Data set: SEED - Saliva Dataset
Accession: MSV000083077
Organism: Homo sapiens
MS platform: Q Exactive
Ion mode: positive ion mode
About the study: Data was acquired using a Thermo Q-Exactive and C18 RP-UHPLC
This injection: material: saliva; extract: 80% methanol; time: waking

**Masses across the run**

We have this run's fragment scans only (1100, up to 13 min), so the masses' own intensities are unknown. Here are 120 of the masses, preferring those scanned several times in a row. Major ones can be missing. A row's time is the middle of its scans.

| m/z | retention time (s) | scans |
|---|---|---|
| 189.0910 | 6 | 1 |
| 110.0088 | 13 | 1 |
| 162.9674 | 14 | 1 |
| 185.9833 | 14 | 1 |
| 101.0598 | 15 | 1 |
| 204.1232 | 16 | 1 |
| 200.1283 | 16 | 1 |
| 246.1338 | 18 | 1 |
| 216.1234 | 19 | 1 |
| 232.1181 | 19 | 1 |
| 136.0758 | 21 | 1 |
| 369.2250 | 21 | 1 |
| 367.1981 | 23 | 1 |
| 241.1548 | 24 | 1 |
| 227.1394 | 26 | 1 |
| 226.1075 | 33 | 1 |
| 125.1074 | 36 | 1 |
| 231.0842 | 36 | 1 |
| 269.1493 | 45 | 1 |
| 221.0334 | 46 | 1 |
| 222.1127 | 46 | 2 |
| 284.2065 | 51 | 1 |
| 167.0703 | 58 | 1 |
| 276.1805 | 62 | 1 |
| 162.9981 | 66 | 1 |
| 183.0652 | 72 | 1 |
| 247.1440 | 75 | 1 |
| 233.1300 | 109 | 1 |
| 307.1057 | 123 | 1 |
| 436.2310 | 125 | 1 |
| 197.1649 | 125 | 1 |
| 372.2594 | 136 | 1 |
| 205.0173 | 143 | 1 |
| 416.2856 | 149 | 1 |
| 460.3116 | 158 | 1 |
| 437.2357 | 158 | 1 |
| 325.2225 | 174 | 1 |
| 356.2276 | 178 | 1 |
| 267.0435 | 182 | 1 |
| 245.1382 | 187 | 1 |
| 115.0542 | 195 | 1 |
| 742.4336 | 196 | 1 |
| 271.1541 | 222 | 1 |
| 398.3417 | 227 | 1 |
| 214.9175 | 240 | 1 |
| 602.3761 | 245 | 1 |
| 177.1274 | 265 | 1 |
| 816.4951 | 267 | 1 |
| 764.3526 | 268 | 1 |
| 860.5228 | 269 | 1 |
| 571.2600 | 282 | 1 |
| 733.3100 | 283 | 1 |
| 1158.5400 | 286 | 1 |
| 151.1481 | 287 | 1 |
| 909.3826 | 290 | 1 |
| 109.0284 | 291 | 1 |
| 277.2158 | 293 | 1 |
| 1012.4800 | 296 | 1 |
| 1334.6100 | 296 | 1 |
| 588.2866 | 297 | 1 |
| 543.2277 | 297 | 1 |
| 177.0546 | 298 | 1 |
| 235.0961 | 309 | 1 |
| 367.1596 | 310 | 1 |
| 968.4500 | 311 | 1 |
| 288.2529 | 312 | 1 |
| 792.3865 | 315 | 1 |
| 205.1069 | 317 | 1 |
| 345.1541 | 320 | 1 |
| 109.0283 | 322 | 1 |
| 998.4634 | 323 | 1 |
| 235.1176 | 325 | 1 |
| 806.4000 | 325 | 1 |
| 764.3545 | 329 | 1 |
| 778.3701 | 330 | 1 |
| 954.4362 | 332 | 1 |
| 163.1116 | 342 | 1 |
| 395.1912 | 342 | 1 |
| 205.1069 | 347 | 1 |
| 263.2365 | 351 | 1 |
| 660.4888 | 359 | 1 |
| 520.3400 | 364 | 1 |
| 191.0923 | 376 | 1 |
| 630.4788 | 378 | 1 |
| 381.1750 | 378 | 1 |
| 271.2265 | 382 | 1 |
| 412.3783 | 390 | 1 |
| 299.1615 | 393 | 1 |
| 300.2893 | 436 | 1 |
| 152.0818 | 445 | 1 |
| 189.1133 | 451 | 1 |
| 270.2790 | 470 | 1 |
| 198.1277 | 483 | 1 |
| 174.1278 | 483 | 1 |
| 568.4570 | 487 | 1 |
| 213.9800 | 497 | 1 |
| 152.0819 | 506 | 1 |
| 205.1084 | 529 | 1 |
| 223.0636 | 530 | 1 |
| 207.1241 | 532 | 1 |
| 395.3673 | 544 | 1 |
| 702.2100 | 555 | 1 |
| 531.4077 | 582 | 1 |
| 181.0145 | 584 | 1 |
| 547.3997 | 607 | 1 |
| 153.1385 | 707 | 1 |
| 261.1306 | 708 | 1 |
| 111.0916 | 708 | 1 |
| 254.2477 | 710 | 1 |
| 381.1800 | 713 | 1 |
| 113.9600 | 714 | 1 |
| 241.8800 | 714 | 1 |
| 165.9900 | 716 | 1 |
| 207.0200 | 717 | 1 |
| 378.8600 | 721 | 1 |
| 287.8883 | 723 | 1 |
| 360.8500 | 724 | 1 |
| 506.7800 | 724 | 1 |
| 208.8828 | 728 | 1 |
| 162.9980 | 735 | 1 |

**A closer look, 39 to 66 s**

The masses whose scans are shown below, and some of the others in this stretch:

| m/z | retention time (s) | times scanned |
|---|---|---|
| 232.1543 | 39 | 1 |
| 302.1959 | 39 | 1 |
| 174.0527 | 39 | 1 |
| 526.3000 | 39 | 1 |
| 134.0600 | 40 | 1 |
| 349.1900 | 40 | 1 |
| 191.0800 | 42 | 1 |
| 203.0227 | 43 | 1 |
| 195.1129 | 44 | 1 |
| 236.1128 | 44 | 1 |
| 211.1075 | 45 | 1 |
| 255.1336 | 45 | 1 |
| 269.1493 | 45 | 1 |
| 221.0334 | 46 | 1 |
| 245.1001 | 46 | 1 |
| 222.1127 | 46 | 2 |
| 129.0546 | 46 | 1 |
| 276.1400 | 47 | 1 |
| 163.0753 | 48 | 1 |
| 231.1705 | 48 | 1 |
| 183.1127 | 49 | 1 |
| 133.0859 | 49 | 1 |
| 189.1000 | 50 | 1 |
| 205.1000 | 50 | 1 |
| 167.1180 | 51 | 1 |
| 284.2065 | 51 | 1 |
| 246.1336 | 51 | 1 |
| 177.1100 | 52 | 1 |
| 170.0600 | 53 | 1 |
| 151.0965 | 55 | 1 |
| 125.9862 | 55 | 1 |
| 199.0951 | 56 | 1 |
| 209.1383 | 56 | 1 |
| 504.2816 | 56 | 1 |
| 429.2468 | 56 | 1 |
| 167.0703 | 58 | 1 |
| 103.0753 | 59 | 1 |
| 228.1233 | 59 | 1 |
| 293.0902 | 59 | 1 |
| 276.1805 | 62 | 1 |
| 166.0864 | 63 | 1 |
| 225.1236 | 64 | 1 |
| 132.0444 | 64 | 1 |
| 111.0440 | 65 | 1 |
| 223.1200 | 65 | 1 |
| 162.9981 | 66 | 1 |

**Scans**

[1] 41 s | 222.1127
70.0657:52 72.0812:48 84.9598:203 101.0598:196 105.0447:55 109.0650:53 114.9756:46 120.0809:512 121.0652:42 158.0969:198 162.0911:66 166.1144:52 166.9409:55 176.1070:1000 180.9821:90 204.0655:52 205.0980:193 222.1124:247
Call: C12H16NO3+; most likely C12H15NO3 as [M+H]+. No structure assigned. (p = 0.98). Likely class: Carboxylic acids and derivatives.
Peak formulas, by exact mass: 222.1124 C12H16NO3+ precursor | 176.1070 C11H14NO+ | 162.0911 C10H12NO+ | 158.0969 C11H12N+ | 121.0652 C8H9O+ | 120.0809 C8H10N+ | 109.0650 C7H9O+ | 101.0598 C5H9O2+ | 72.0812 C4H10N+ | 70.0657 C4H8N+

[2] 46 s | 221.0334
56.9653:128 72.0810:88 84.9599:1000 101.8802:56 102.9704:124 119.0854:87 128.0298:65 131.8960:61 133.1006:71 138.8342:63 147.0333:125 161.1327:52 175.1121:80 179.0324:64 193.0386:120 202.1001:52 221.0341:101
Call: Reads as inorganic or metal-containing ion. (p = 0.80)

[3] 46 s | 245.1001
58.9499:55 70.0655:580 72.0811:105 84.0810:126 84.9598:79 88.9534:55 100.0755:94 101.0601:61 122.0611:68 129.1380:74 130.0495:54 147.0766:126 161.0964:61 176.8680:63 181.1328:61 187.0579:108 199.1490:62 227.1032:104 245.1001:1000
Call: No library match. No formula scored well. By mass alone: 101.0601 C5H9O2+, 84.0810 C5H10N+, 72.0811 C4H10N+, 70.0655 C4H8N+.

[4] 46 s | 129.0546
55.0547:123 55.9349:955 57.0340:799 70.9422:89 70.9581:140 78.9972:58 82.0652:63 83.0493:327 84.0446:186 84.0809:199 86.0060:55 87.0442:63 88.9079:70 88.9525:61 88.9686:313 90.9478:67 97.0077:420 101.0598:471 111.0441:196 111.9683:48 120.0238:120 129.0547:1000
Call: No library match. No formula scored well. Precursor loses H2O to 111.0441, CO to 101.0598, CH2O2 to 83.0493, C2H2O3 to 55.0547. By mass alone: 111.0441 C6H7O2+, 101.0598 C5H9O2+, 87.0442 C4H7O2+, 84.0446 C4H6NO+, 83.0493 C5H7O+, 57.0340 C3H5O+, 55.0547 C4H7+.

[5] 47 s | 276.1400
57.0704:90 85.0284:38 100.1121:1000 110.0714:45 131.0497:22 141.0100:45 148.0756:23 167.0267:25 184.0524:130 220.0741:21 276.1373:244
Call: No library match. No formula scored well. By mass alone: 100.1121 C6H14N+, 57.0704 C4H9+.

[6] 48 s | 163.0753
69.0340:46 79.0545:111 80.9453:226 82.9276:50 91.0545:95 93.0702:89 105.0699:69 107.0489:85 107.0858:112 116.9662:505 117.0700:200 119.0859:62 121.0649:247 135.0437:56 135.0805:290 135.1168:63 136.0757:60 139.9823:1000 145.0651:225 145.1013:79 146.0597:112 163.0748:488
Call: Composition C10H11O2+; not identified further. A better scan would help confirm this.

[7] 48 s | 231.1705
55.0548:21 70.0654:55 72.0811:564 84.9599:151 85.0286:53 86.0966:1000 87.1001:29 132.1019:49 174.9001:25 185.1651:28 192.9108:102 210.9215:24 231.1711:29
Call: Tentatively ValylIsoleucine, CCC(C)C(NC(=O)C(N)C(C)C)C(=O)O or a related isomer (C11H22N2O3, [M+H]+). (p = 0.54). Likely class: Carboxylic acids and derivatives.
Peak formulas, by exact mass: 231.1711 C11H23N2O3+ precursor | 132.1019 C6H14NO2+ | 86.0966 C5H12N+ | 85.0286 C4H5O2+ | 72.0811 C4H10N+ | 70.0654 C4H8N+

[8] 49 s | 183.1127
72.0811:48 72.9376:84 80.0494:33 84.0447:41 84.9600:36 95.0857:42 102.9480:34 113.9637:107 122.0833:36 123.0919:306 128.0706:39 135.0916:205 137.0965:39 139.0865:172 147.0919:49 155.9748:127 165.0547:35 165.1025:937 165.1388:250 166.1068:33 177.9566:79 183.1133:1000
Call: C9H15N2O2+; most likely C9H14N2O2 as [M+H]+. No structure assigned. (p = 0.81).
Peak formulas, by exact mass: 183.1133 C9H15N2O2+ precursor | 165.1025 C9H13N2O+ | 147.0919 C9H11N2+ | 139.0865 C7H11N2O+ | 135.0916 C8H11N2+ | 128.0706 C6H10NO2+ | 123.0919 C7H11N2+ | 95.0857 C7H11+ | 84.0447 C4H6NO+ | 72.0811 C4H10N+

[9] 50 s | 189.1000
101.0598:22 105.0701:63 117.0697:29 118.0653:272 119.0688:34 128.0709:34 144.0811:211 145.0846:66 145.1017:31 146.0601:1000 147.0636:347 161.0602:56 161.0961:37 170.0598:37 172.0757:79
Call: Composition C9H14N2NaO+; not identified further. Another ion of the same compound would help confirm this. Some main peaks are unassigned, so the spectrum may be mixed.

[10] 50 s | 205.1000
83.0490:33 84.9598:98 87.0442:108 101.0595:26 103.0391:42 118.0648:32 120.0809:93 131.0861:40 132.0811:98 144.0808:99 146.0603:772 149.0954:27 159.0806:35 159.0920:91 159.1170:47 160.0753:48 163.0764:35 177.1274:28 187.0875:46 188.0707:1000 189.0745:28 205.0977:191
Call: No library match. No formula scored well. By mass alone: 87.0442 C4H7O2+.

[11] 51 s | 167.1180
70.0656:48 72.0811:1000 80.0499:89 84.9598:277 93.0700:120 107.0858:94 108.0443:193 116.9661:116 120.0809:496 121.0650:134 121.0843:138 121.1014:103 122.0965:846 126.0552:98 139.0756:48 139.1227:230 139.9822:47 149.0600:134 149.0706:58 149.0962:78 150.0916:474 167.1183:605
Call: Composition C9H15N2O+; not identified further. (p = 0.98).
Structure candidates for C9H14N2O [M+H]+, most likely first: NCCCCn1cccc1C=O (in silico): 12% | NCCCCc1ccc(C=O)[nH]1 (in silico): 4% | something else: 84%
Peak formulas, by exact mass: 167.1183 C9H15N2O+ precursor | 150.0916 C9H12NO+ | 139.1227 C8H15N2+ | 122.0965 C8H12N+ | 121.0650 C8H9O+ | 120.0809 C8H10N+ | 108.0443 C6H6NO+ | 107.0858 C8H11+ | 93.0700 C7H9+ | 80.0499 C5H6N+ | 72.0811 C4H10N+ | 70.0656 C4H8N+

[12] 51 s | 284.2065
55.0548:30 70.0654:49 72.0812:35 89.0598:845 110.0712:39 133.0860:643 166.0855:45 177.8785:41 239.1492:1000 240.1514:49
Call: Tentatively 3,6,9,12,15-Pentaoxaheptadecan-1-ol, CCOCCOCCOCCOCCOCCO (C12H26O6, [M+NH4]+). (p = 0.54). Likely class: Organooxygen compounds.
Structure candidates for C12H26O6 [M+NH4]+, most likely first: 3,6,9,12,15-Pentaoxaheptadecan-1-ol, CCOCCOCCOCCOCCOCCO: 54% | something else: 46%
Peak formulas, by exact mass: 239.1492 C10H23O6+ | 133.0860 C6H13O3+ | 89.0598 C4H9O2+

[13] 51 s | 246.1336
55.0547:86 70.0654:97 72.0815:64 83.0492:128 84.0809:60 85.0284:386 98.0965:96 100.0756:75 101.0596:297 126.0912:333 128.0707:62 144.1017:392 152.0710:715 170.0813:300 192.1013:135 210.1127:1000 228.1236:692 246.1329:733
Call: C11H20NO5+; most likely C11H19NO5 as [M+H]+. No structure assigned. (p = 0.71).
Peak formulas, by exact mass: 246.1329 C11H20NO5+ precursor | 228.1236 C11H18NO4+ | 210.1127 C11H16NO3+ | 192.1013 C11H14NO2+ | 170.0813 C8H12NO3+ | 152.0710 C8H10NO2+ | 144.1017 C7H14NO2+ | 128.0707 C6H10NO2+ | 126.0912 C7H12NO+ | 101.0596 C5H9O2+ | 100.0756 C5H10NO+ | 98.0965 C6H12N+ | 85.0284 C4H5O2+ | 84.0809 C5H10N+ | 83.0492 C5H7O+ | 72.0815 C4H10N+ | 70.0654 C4H8N+ | 55.0547 C4H7+

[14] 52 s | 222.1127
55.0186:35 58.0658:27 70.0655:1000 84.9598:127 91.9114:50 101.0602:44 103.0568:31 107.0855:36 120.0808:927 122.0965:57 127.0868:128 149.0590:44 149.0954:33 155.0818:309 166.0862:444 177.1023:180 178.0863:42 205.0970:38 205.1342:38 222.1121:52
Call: C12H16NO3+; most likely C12H15NO3 as [M+H]+. No structure assigned. (p = 0.96).
Structure candidates for C12H15NO3 [M+H]+, most likely first: 3-phenyl-2-(propanoylamino)propanoic acid, CCC(=O)NC(Cc1ccccc1)C(=O)O: 36% | something else: 64%
Peak formulas, by exact mass: 222.1121 C12H16NO3+ precursor | 178.0863 C10H12NO2+ | 166.0862 C9H12NO2+ | 149.0590 C9H9O2+ | 122.0965 C8H12N+ | 120.0808 C8H10N+ | 101.0602 C5H9O2+ | 70.0655 C4H8N+

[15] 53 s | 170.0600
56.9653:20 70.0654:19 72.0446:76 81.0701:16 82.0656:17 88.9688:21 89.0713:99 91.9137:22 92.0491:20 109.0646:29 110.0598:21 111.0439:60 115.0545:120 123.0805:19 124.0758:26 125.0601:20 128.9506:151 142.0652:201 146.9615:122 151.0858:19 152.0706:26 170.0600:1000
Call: Composition C11H8NO+; not identified further.

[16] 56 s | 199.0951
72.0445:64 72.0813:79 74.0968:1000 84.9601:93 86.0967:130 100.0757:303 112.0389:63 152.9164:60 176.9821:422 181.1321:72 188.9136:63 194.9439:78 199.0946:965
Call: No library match. No formula scored well.

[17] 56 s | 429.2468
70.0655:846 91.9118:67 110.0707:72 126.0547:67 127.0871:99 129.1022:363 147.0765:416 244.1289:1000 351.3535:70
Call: Tentative composition C18H33N6O6+. A better scan would help confirm this. (p = 0.70).
Structure candidates for C18H32N6O6 [M+H]+, most likely first: NCCCCC(NC(=O)CN)C(=O)N1CCCC1C(=O)NC(CCC(N)=O)C(=O)O (in silico): 13% | something else: 87%
Peak formulas, by exact mass: 244.1289 C10H18N3O4+ | 147.0765 C5H11N2O3+ | 129.1022 C6H13N2O+ | 127.0871 C6H11N2O+ | 126.0547 C6H8NO2+ | 110.0707 C5H8N3+ | 70.0655 C4H8N+

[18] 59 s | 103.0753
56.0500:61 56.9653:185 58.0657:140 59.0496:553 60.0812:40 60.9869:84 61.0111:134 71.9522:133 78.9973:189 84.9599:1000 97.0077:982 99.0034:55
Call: Composition C5H11O2+; not identified further. Some main peaks are unassigned, so the spectrum may be mixed.

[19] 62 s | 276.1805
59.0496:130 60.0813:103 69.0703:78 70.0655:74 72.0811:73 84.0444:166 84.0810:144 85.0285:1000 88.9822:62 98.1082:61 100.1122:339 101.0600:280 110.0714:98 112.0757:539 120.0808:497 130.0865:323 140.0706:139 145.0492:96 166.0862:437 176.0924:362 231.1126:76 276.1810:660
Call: Tentative composition C13H26NO5+. (p = 0.82).
Peak formulas, by exact mass: 276.1810 C13H26NO5+ precursor | 176.0924 C7H14NO4+ | 145.0492 C6H9O4+ | 140.0706 C7H10NO2+ | 130.0865 C6H12NO2+ | 120.0808 C8H10N+ | 112.0757 C6H10NO+ | 101.0600 C5H9O2+ | 100.1122 C6H14N+ | 85.0285 C4H5O2+ | 84.0810 C5H10N+ | 84.0444 C4H6NO+ | 72.0811 C4H10N+ | 70.0655 C4H8N+ | 69.0703 C5H9+ | 60.0813 C3H10N+ | 59.0496 C3H7O+

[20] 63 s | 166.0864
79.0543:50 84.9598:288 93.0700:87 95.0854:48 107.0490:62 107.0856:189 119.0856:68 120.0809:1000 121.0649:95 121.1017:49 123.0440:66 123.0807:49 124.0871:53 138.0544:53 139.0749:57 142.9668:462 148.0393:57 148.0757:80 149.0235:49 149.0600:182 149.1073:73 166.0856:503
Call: C9H12NO2+; most likely C9H11NO2 as [M+H]+. No structure assigned. (p = 0.90).
Peak formulas, by exact mass: 166.0856 C9H12NO2+ precursor | 149.0600 C9H9O2+ | 148.0757 C9H10NO+ | 139.0749 C8H11O2+ | 138.0544 C7H8NO2+ | 123.0807 C8H11O+ | 123.0440 C7H7O2+ | 121.0649 C8H9O+ | 120.0809 C8H10N+ | 107.0856 C8H11+ | 107.0490 C7H7O+ | 95.0854 C7H11+ | 93.0700 C7H9+ | 79.0543 C6H7+

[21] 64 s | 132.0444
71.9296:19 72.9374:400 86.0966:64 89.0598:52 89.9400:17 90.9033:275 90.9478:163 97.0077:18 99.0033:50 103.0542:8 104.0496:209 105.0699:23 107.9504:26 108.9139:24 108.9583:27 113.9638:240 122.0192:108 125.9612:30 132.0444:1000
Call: Tentative composition C8H6NO+. Another ion of the same compound would help confirm this.

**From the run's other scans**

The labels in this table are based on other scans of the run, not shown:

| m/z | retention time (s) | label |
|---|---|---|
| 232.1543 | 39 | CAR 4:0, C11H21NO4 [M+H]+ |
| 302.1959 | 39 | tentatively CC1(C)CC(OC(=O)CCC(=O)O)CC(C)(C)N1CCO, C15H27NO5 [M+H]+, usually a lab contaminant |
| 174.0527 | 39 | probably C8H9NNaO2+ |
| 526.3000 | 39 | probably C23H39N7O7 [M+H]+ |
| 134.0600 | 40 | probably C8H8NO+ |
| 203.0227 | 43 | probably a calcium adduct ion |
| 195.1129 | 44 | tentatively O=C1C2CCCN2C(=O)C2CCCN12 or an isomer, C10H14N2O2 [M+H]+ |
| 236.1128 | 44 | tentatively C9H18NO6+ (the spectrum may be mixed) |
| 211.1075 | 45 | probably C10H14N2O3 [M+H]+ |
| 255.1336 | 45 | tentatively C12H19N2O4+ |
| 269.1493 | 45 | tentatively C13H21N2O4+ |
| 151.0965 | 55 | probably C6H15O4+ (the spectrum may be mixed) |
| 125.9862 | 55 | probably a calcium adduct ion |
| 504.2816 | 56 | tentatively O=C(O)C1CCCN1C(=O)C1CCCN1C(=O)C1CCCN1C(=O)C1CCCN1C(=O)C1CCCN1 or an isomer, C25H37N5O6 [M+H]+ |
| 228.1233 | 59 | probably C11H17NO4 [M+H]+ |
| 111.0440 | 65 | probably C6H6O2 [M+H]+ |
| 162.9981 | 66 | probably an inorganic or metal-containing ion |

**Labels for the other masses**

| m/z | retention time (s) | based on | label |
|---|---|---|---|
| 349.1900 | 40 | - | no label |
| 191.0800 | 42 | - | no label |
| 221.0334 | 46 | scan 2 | probably an inorganic or metal-containing ion |
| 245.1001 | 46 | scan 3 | no label |
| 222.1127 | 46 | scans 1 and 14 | probably C12H15NO3 [M+H]+ |
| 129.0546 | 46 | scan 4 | no label |
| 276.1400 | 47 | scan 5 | no label |
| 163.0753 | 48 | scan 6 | probably C10H11O2+ |
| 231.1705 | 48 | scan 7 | tentatively ValylIsoleucine or an isomer, C11H22N2O3 [M+H]+ |
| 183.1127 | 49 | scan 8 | probably C9H14N2O2 [M+H]+ |
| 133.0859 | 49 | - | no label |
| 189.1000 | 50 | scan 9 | probably C9H14N2NaO+ (the spectrum may be mixed) |
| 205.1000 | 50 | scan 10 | no label |
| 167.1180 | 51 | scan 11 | C9H15N2O+ |
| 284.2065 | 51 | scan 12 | tentatively 3,6,9,12,15-Pentaoxaheptadecan-1-ol, C12H26O6 [M+NH4]+, usually a lab contaminant |
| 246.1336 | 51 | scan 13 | probably C11H19NO5 [M+H]+ |
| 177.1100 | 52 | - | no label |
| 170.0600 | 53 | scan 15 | probably C11H8NO+ |
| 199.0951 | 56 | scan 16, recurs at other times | no label (perhaps background, or a peak's tail) |
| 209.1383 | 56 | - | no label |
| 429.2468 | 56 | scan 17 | tentatively C18H33N6O6+ |
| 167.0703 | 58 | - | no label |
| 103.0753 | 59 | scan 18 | probably C5H11O2+ (the spectrum may be mixed) |
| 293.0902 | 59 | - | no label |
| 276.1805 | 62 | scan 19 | tentatively C13H26NO5+ |
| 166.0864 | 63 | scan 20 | probably C9H11NO2 [M+H]+ |
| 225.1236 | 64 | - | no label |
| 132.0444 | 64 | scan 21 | tentatively C8H6NO+ |
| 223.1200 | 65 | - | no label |